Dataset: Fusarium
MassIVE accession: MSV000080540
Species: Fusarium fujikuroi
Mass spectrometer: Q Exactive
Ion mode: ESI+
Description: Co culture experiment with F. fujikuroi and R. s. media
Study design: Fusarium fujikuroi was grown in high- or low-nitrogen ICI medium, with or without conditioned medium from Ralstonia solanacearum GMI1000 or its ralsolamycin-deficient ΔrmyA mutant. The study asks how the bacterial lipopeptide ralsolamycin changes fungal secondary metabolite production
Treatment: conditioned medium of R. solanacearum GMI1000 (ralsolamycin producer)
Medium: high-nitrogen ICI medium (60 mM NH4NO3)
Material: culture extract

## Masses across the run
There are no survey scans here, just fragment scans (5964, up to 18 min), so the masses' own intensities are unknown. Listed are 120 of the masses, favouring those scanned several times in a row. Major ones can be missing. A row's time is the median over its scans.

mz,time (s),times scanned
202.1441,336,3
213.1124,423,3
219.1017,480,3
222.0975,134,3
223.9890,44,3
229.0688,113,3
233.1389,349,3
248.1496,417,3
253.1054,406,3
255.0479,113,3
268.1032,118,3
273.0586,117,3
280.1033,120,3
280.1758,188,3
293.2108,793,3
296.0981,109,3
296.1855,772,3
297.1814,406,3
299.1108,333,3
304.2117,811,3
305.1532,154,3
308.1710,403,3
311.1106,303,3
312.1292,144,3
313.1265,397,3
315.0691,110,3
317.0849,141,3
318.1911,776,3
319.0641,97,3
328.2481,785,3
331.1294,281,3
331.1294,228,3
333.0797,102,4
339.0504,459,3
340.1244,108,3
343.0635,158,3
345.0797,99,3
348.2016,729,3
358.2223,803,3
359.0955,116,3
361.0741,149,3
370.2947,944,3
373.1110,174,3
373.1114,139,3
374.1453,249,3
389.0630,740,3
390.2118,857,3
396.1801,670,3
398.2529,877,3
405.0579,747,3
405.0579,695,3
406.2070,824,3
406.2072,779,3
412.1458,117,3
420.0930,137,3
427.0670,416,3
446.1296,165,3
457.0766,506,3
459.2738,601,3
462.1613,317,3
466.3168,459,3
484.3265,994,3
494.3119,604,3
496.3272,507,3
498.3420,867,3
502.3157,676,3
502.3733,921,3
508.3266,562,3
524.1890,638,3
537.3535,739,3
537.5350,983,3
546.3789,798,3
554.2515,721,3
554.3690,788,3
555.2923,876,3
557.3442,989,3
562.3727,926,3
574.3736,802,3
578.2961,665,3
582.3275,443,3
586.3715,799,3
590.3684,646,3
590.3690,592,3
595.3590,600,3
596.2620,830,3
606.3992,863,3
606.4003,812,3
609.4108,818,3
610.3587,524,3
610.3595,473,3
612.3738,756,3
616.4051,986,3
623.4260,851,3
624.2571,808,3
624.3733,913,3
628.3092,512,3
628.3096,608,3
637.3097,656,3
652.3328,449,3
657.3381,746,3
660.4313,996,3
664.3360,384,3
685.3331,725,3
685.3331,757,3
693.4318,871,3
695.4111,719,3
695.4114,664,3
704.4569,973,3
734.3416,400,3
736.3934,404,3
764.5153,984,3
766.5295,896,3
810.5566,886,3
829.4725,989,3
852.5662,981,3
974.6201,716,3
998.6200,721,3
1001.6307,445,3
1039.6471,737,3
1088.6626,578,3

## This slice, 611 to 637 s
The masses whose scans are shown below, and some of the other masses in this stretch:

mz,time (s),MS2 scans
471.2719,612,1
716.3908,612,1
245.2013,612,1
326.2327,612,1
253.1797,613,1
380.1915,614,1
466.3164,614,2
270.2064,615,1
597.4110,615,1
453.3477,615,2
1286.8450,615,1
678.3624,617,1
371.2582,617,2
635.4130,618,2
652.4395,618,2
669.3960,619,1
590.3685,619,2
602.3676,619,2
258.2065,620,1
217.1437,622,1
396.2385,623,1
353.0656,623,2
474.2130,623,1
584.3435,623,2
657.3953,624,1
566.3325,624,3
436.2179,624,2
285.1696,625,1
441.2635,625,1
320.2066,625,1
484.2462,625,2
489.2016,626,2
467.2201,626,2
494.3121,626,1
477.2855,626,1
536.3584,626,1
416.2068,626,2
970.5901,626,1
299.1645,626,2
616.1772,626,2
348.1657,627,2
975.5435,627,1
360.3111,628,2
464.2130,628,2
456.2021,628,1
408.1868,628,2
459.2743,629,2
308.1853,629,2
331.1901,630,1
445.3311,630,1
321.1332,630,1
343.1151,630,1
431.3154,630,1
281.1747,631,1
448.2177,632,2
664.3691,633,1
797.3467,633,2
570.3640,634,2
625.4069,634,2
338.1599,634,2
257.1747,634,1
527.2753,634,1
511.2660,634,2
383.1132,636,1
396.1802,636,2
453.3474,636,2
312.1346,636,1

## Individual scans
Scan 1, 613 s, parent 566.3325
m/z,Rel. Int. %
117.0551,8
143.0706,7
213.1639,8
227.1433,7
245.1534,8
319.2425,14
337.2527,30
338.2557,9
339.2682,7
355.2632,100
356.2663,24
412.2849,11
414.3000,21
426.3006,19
Tentatively CC(CCC(=O)NCC(=O)O)C1CCC2C3C(O)CC4CC(OC(=O)CCC(=O)O)CCC4(C)C3CC(O)C12C or a related isomer (C30H47NO9, [M+H]+). Estimated probability 0.51.
Peak formulas, by exact mass: 117.0551: C5H9O3+; 213.1639: C16H21+; 227.1433: C16H19O+; 337.2527: C24H33O+; 339.2682: C24H35O+; 355.2632: C24H35O2+; 412.2849: C26H38NO3+ (loss of C4H10O6); 414.3000: C26H40NO3+ (loss of C4H8O6); 426.3006: C27H40NO3+ (loss of C3H8O6)
Ranked candidates for C30H47NO9 [M+H]+: CC(CCC(=O)NCC(=O)O)C1CCC2C3C(O)CC4CC(OC(=O)CCC(=O)O)CCC4(C)C3CC(O)C12C (0.35); not listed (0.65)

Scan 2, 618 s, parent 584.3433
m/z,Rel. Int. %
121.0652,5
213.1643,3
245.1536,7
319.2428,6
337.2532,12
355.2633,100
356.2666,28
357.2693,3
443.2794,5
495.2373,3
Best ion formula, uncertain: C30H50NO10+. Estimated probability 0.50.
Peak formulas, by exact mass: 121.0652: C8H9O+; 245.1536: C16H21O2+; 319.2428: C24H31+; 355.2633: C24H35O2+; 443.2794: C27H39O5+

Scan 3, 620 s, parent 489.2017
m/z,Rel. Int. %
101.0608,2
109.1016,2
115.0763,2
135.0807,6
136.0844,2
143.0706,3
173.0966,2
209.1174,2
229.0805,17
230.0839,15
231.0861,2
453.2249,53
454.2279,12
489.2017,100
Ion C25H35ClNaO6+, likely [M+Na]+ of C25H35ClO6; structure open. Estimated probability 0.87. Class: Benzene and substituted derivatives.
Peak formulas, by exact mass: 101.0608: C5H9O2+; 115.0763: C6H11O2+; 135.0807: C9H11O+; 453.2249: C25H34NaO6+ (loss of HCl); 489.2017: C25H35ClNaO6+ (precursor)
Ranked candidates for C25H35ClO6 [M+Na]+: CC(C)(c1ccc(OCC(O)CO)cc1)c1ccc(OCC(O)COCCCCCl)cc1 (in silico) (0.12); CC(C)(c1ccc(OCC(O)CCl)cc1)c1ccc(OCC(O)COCCCCO)cc1 (0.11); not listed (0.77)

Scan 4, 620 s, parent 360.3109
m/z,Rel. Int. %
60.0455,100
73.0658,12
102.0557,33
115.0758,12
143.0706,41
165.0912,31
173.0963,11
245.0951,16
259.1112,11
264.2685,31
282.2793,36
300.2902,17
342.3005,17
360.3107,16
Likely the lipid Cer 20:0;O3 (C20H41NO4, [M+H]+). Estimated probability 0.75.
Peak formulas, by exact mass: 60.0455: C2H6NO+; 73.0658: C4H9O+; 102.0557: C4H8NO2+; 115.0758: C6H11O2+; 165.0912: C10H13O2+; 264.2685: C18H34N+; 282.2793: C18H36NO+ (loss of C2H6O3); 300.2902: C18H38NO2+ (loss of C2H4O2); 342.3005: C20H40NO3+ (loss of H2O); 360.3107: C20H42NO4+ (precursor)

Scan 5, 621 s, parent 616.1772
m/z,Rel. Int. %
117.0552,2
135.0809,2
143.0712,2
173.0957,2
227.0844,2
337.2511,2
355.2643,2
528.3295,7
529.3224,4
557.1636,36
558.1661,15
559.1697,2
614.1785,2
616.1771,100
Small ions: 135.0809 C9H11O+, 117.0552 C5H9O3+.

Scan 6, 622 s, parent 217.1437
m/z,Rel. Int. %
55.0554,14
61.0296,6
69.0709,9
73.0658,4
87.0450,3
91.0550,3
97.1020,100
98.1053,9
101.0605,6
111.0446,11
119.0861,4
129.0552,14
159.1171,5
Ion C11H21O4+, likely [M+H]+ of C11H20O4; structure open. Estimated probability 0.92.
Peak formulas, by exact mass: 55.0554: C4H7+ (loss of C7H14O4); 61.0296: C2H5O2+ (loss of C9H16O2); 69.0709: C5H9+ (loss of C6H12O4); 73.0658: C4H9O+ (loss of C7H12O3); 97.1020: C7H13+ (loss of C4H8O4); 101.0605: C5H9O2+ (loss of C6H12O2); 111.0446: C6H7O2+; 119.0861: C9H11+; 129.0552: C6H9O3+ (loss of C5H12O)

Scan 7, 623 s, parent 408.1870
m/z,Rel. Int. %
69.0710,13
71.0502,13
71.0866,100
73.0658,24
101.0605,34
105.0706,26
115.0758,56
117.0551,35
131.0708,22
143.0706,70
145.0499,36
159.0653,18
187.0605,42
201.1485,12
Small ions: 131.0708 C6H11O3+, 117.0551 C5H9O3+, 115.0758 C6H11O2+, 105.0706 C8H9+, 101.0605 C5H9O2+.

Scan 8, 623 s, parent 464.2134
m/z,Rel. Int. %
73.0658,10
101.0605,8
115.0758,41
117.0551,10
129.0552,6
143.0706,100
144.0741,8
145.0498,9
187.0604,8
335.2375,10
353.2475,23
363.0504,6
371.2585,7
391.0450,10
Small ions: 129.0552 C6H9O3+, 117.0551 C5H9O3+, 115.0758 C6H11O2+, 101.0605 C5H9O2+.

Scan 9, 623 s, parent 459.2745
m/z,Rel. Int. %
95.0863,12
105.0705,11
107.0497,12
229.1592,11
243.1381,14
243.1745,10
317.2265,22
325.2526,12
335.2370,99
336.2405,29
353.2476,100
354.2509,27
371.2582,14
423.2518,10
Best ion formula, uncertain: C27H39O6+. Estimated probability 0.81.
Peak formulas, by exact mass: 95.0863: C7H11+; 105.0705: C8H9+; 107.0497: C7H7O+; 229.1592: C16H21O+; 243.1381: C16H19O2+; 243.1745: C17H23O+; 317.2265: C24H29+; 325.2526: C23H33O+ (loss of C4H6O5); 335.2370: C24H31O+ (loss of C3H8O5); 353.2476: C24H33O2+ (loss of C3H6O4); 371.2582: C24H35O3+ (loss of C3H4O3)

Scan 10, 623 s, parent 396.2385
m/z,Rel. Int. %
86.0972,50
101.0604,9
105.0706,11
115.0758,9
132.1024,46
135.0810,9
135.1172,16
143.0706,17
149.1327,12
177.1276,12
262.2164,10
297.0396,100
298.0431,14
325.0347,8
Best ion formula, uncertain: C21H34NO6+. Estimated probability 0.58.
Peak formulas, by exact mass: 86.0972: C5H12N+; 101.0604: C5H9O2+; 105.0706: C8H9+; 115.0758: C6H11O2+; 132.1024: C6H14NO2+; 135.0810: C9H11O+; 135.1172: C10H15+; 149.1327: C11H17+; 177.1276: C12H17O+; 262.2164: C17H28NO+ (loss of C4H6O5)

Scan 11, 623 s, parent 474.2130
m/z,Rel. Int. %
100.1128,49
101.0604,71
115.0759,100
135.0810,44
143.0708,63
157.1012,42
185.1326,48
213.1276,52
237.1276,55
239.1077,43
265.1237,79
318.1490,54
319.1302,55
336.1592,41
Ion C25H32NO8+, likely [M+H]+ of C25H31NO8; structure open. Estimated probability 0.79.
Peak formulas, by exact mass: 100.1128: C6H14N+; 101.0604: C5H9O2+; 115.0759: C6H11O2+; 135.0810: C9H11O+; 157.1012: C12H13+; 185.1326: C14H17+; 213.1276: C15H17O+; 237.1276: C17H17O+; 239.1077: C16H15O2+; 265.1237: C18H17O2+; 336.1592: C21H22NO3+ (loss of C4H10O5)
Ranked candidates for C25H31NO8 [M+H]+: CC=C(C=C(C)C=C(C)C=CC=C(C)C(=O)C12OC1C(O)(CCOC(C)=O)NC2=O)C(=O)OC (in silico) (0.10); not listed (0.90)

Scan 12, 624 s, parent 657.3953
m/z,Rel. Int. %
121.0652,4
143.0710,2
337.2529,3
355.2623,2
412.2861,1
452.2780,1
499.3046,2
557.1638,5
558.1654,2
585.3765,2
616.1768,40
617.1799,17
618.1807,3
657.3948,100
Best ion formula, uncertain: C32H54N6NaO7+. This ion alone may not settle the call.

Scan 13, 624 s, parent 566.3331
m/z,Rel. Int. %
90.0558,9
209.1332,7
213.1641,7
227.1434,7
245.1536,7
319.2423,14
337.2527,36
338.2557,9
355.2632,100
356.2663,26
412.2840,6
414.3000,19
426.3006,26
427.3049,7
Tentatively CC(CCC(=O)NCC(=O)O)C1CCC2C3C(O)CC4CC(OC(=O)CCC(=O)O)CCC4(C)C3CC(O)C12C or a related isomer (C30H47NO9, [M+H]+). Estimated probability 0.52. Class: Steroids and steroid derivatives.
Peak formulas, by exact mass: 90.0558: C3H8NO2+; 209.1332: C16H17+; 213.1641: C16H21+; 227.1434: C16H19O+; 245.1536: C16H21O2+; 337.2527: C24H33O+; 355.2632: C24H35O2+; 414.3000: C26H40NO3+ (loss of C4H8O6); 426.3006: C27H40NO3+ (loss of C3H8O6)
Ranked candidates for C30H47NO9 [M+H]+: CC(CCC(=O)NCC(=O)O)C1CCC2C3C(O)CC4CC(OC(=O)CCC(=O)O)CCC4(C)C3CC(O)C12C (0.35); not listed (0.65)

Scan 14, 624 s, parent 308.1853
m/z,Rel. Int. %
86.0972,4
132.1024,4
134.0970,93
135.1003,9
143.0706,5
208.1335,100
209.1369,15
Ion C17H26NO4+, likely [M+H]+ of C17H25NO4; structure open. Estimated probability 0.99. Class: Carboxylic acids and derivatives.
Peak formulas, by exact mass: 134.0970: C9H12N+ (loss of C8H14O4); 208.1335: C12H18NO2+ (loss of C5H8O2)

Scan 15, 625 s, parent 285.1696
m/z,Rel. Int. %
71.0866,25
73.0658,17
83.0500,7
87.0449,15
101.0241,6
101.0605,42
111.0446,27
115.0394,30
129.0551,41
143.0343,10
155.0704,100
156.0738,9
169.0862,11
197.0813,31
Best ion formula, uncertain: C15H25O5+. This scan alone may not settle the call. Estimated probability 0.77.
Peak formulas, by exact mass: 71.0866: C5H11+; 73.0658: C4H9O+; 83.0500: C5H7O+; 87.0449: C4H7O2+ (loss of C11H18O3); 101.0241: C4H5O3+ (loss of C11H20O2); 101.0605: C5H9O2+ (loss of C10H16O3); 111.0446: C6H7O2+ (loss of C9H18O3); 115.0394: C5H7O3+ (loss of C10H18O2); 129.0551: C6H9O3+ (loss of C9H16O2); 143.0343: C6H7O4+ (loss of C9H18O); 155.0704: C8H11O3+ (loss of C7H14O2); 169.0862: C9H13O3+ (loss of C6H12O2); 197.0813: C10H13O4+ (loss of C5H12O)

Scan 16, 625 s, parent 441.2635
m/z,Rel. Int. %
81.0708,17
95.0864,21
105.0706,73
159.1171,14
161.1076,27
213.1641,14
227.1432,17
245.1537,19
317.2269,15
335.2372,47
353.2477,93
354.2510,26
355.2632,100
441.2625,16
Best ion formula, uncertain: C27H37O5+. Estimated probability 0.65.
Peak formulas, by exact mass: 81.0708: C6H9+; 95.0864: C7H11+; 105.0706: C8H9+; 159.1171: C12H15+; 213.1641: C16H21+; 227.1432: C16H19O+; 245.1537: C16H21O2+ (loss of C11H16O3); 317.2269: C24H29+ (loss of C3H8O5); 335.2372: C24H31O+ (loss of C3H6O4); 353.2477: C24H33O2+ (loss of C3H4O3); 355.2632: C24H35O2+ (loss of C3H2O3); 441.2625: C27H37O5+ (precursor)

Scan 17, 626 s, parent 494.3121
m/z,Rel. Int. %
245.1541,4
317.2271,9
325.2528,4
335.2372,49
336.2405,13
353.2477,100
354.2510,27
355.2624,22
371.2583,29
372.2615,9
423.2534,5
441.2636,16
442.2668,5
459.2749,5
Formula candidates: C27H44NO7+ 0.29.

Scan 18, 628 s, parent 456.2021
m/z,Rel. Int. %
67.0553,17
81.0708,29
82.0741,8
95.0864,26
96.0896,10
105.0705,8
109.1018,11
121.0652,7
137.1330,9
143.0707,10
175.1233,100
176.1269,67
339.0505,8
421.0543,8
Composition C25H30NO7+; not identified further. This scan alone may not settle the call.

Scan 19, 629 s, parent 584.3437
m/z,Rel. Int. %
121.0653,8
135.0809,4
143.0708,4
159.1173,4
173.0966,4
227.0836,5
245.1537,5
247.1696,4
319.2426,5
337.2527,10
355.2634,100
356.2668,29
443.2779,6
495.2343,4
Best ion formula, uncertain: C30H50NO10+. Estimated probability 0.50.
Peak formulas, by exact mass: 121.0653: C8H9O+; 245.1537: C16H21O2+; 319.2426: C24H31+; 355.2634: C24H35O2+

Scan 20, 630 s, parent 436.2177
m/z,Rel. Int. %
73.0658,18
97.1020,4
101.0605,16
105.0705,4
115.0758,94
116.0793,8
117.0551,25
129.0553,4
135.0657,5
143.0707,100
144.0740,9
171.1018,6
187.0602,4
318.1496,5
Ion C19H34NO10+, likely [M+NH4]+ of C19H30O10; structure open. Estimated probability 0.93.
Peak formulas, by exact mass: 73.0658: C4H9O+; 101.0605: C5H9O2+; 115.0758: C6H11O2+; 117.0551: C5H9O3+; 129.0553: C6H9O3+; 135.0657: C5H11O4+; 171.1018: C9H15O3+; 187.0602: C8H11O5+

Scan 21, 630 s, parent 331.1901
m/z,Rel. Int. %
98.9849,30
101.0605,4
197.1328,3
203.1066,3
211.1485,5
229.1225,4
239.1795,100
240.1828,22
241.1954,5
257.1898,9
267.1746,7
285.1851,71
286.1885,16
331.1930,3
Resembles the [M+H]+ spectrum of Gibberellin A12 (C=C1CC23CC1CCC2C1(C)CCCC(C)(C(=O)O)C1C3C(=O)O, m/z 333.2060); the precursor differs by -H2. 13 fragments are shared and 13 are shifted. Ion C20H27O4+, neutral C20H26O4. The scaffold is a hypothesis.
Peak formulas, by exact mass: 197.1328: C15H17+ (loss of C5H10O4); 211.1485: C16H19+ (loss of C4H8O4); 229.1225: C15H17O2+ (loss of C5H10O2); 239.1795: C18H23+ (loss of C2H4O4); 241.1954: C18H25+ (loss of C2H2O4); 257.1898: C18H25O+ (loss of C2H2O3); 267.1746: C19H23O+ (loss of CH2O2 + H2O); 285.1851: C19H25O2+ (loss of CH2O2); 331.1930: C20H27O4+ (precursor)

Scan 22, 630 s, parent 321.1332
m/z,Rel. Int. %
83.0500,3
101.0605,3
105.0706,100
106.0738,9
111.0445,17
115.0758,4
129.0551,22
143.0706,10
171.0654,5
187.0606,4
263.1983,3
Ion C17H21O6+, likely [M+H]+ of C17H20O6; structure open. Estimated probability 0.77.
Peak formulas, by exact mass: 105.0706: C8H9+; 111.0445: C6H7O2+; 129.0551: C6H9O3+ (loss of C11H12O3); 171.0654: C8H11O4+ (loss of C9H10O2)

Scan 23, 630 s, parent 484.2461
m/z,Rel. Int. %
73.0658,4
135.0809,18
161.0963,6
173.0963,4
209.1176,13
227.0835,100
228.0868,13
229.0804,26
Elutes with scan 3, and the two masses fit one molecule, C25H35ClO6, as [M+Na]+ there and [M+NH4]+ here. So this ion is probably C25H39ClNO6+.
Peak formulas, by exact mass: 73.0658: C4H9O+; 135.0809: C9H11O+; 161.0963: C11H13O+; 209.1176: C12H17O3+; 227.0835: C12H16ClO2+
Ranked candidates for C25H35ClO6 [M+NH4]+: CC(C)(c1ccc(OCC(O)CCl)cc1)c1ccc(OCC(O)COCCCCO)cc1 (0.26); COCC(C)OCC(O)COc1ccc(C(C)(C)c2ccc(OCC(O)CCl)cc2)cc1 (in silico) (0.13); not listed (0.61)

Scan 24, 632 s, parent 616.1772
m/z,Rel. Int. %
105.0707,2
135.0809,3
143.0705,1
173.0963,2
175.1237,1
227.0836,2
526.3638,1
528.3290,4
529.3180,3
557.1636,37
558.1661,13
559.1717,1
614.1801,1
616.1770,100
Small ions: 135.0809 C9H11O+, 105.0707 C8H9+.

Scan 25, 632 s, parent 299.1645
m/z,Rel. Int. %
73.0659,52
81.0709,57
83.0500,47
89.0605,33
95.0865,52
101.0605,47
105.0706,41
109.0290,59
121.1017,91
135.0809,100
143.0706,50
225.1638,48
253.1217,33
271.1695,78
The ion is best explained as C19H23O3+.
Peak formulas, by exact mass: 73.0659: C4H9O+; 81.0709: C6H9+; 83.0500: C5H7O+; 95.0865: C7H11+; 101.0605: C5H9O2+ (loss of C14H14O); 105.0706: C8H9+ (loss of C11H14O3); 109.0290: C6H5O2+ (loss of C13H18O); 121.1017: C9H13+ (loss of C10H10O3); 135.0809: C9H11O+ (loss of C10H12O2); 225.1638: C17H21+ (loss of C2H2O3); 271.1695: C18H23O2+ (loss of CO)

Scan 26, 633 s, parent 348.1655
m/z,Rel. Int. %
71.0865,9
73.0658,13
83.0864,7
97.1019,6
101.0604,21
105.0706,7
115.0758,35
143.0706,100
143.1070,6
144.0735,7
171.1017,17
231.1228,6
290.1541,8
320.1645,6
Ion C15H26NO8+, likely [M+NH4]+ of C15H22O8; structure open. Estimated probability 0.76.
Peak formulas, by exact mass: 71.0865: C5H11+; 73.0658: C4H9O+; 83.0864: C6H11+; 97.1019: C7H13+; 101.0604: C5H9O2+; 105.0706: C8H9+; 115.0758: C6H11O2+; 143.1070: C8H15O2+; 171.1017: C9H15O3+ (loss of C6H11NO5); 231.1228: C11H19O5+ (loss of C4H7NO3)

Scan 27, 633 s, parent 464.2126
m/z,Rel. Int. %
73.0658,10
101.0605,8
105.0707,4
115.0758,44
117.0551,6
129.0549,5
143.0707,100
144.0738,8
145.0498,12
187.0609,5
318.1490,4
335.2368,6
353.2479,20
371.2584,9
Small ions: 117.0551 C5H9O3+, 115.0758 C6H11O2+, 101.0605 C5H9O2+.

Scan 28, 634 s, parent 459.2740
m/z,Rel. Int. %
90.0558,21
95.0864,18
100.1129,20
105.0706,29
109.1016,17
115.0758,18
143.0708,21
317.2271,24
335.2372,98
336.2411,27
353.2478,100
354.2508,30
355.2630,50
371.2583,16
Best ion formula, uncertain: C27H39O6+. Estimated probability 0.81.
Peak formulas, by exact mass: 95.0864: C7H11+; 105.0706: C8H9+; 109.1016: C8H13+; 115.0758: C6H11O2+; 317.2271: C24H29+; 335.2372: C24H31O+ (loss of C3H8O5); 353.2478: C24H33O2+ (loss of C3H6O4); 355.2630: C24H35O2+ (loss of C3H4O4); 371.2583: C24H35O3+ (loss of C3H4O3)

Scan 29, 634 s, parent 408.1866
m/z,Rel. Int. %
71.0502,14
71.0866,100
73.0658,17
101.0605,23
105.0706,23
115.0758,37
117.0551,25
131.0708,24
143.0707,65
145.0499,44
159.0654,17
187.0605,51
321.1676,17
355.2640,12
Small ions: 131.0708 C6H11O3+, 117.0551 C5H9O3+, 115.0758 C6H11O2+, 105.0706 C8H9+, 101.0605 C5H9O2+.

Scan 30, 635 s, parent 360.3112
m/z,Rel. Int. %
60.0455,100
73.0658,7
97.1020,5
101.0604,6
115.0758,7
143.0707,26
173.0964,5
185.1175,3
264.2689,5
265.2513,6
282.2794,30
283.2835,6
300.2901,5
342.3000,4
Likely the lipid Cer 20:0;O3 (C20H41NO4, [M+H]+). Estimated probability 0.76.
Peak formulas, by exact mass: 60.0455: C2H6NO+; 73.0658: C4H9O+; 97.1020: C7H13+; 101.0604: C5H9O2+; 115.0758: C6H11O2+; 264.2689: C18H34N+; 282.2794: C18H36NO+ (loss of C2H6O3); 300.2901: C18H38NO2+ (loss of C2H4O2)

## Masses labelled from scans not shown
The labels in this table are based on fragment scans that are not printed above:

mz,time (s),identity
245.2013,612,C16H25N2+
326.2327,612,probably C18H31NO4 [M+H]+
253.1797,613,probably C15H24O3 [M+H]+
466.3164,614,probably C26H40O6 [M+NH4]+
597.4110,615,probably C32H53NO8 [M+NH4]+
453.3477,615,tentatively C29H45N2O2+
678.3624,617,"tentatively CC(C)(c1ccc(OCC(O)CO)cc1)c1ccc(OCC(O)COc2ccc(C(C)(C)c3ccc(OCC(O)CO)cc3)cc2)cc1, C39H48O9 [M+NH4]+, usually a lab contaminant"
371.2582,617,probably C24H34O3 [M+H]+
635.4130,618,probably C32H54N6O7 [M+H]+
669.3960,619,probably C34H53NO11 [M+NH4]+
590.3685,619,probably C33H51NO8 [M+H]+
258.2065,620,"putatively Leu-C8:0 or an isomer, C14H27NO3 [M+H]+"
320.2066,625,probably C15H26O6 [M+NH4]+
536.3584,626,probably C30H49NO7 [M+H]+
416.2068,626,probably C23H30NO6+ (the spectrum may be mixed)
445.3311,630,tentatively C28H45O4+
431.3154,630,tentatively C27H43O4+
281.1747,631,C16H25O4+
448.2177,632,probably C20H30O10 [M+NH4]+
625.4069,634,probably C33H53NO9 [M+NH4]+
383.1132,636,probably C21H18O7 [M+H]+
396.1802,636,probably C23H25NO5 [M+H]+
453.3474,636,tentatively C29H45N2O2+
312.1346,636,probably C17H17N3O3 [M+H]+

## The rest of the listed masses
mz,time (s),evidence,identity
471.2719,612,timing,probably [M+Na]+ of the molecule that gives 466.3164 (C26H40O6)
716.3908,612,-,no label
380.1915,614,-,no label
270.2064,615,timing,probably [M+NH4]+ of the molecule that gives 253.1797 (C15H24O3)
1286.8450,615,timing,probably [2M+NH4]+ of the molecule that gives 635.4130 (C32H54N6O7)
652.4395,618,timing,probably [M+NH4]+ of the molecule that gives 635.4130 (C32H54N6O7)
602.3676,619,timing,probably [M+Na]+ of the molecule that gives 597.4110 (C32H53NO8)
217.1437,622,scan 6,probably C11H20O4 [M+H]+
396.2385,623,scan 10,tentatively C21H34NO6+
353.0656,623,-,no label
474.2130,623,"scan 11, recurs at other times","probably C25H31NO8 [M+H]+ (perhaps background, or a peak's tail)"
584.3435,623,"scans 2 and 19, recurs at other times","tentatively C30H50NO10+ (perhaps background, or a peak's tail)"
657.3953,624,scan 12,tentatively C32H54N6NaO7+
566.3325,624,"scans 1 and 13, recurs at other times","tentatively CC(CCC(=O)NCC(=O)O)C1CCC2C3C(O)CC4CC(OC(=O)CCC(=O)O)CCC4(C)C3CC(O)C12C or an isomer, C30H47NO9 [M+H]+ (perhaps background, or a peak's tail)"
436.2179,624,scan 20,probably C19H30O10 [M+NH4]+
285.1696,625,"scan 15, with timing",probably [M+H-H2O]+ of the molecule that gives 320.2066 (C15H26O6)
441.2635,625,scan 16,tentatively C27H37O5+
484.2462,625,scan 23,probably C25H35ClO6 [M+NH4]+
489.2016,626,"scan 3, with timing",probably [M+Na]+ of the molecule that gives 484.2462 (C25H35ClO6)
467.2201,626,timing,probably [M+H]+ of the molecule that gives 484.2462 (C25H35ClO6)
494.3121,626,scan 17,no label
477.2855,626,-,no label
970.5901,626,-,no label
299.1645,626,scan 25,C19H23O3+
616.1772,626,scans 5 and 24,no label
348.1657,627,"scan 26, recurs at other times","probably C15H22O8 [M+NH4]+ (perhaps background, or a peak's tail)"
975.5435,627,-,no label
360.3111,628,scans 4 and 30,"likely Cer 20:0;O3, C20H41NO4 [M+H]+"
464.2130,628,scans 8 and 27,no label
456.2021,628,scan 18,probably C25H30NO7+
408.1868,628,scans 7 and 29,no label
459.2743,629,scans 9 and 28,tentatively C27H39O6+
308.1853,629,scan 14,probably C17H25NO4 [M+H]+
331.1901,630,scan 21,probably C20H26O4 [M+H]+
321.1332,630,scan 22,probably C17H20O6 [M+H]+
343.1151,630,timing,probably [M+Na]+ of the molecule that gives 321.1332 (C17H20O6)
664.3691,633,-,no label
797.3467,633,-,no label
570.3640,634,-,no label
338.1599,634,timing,probably [M+NH4]+ of the molecule that gives 321.1332 (C17H20O6)
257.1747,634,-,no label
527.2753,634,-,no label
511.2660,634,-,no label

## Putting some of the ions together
- At 613 s, 2 masses probably come from one molecule, C15H24O3: 253.1797 [M+H]+ and 270.2064 [M+NH4]+.
- At 614 s, 2 masses probably come from one molecule, C26H40O6: 466.3164 [M+NH4]+ and 471.2719 [M+Na]+.
- At 615 s, 2 masses probably come from one molecule, C32H53NO8: 597.4110 [M+NH4]+ and 602.3676 [M+Na]+.
- At 618 s, 3 masses probably come from one molecule, C32H54N6O7: 635.4130 [M+H]+, 652.4395 [M+NH4]+ and 1286.8450 [2M+NH4]+.
- At 625 s, 2 masses probably come from one molecule, C15H26O6: 320.2066 [M+NH4]+ and 285.1696 [M+H-H2O]+.
- At 625 s, 3 masses probably come from one molecule, C25H35ClO6: 484.2462 [M+NH4]+, 467.2201 [M+H]+ and 489.2016 [M+Na]+.
- At 630 s, 3 masses probably come from one molecule, C17H20O6: 321.1332 [M+H]+, 343.1151 [M+Na]+ and 338.1599 [M+NH4]+.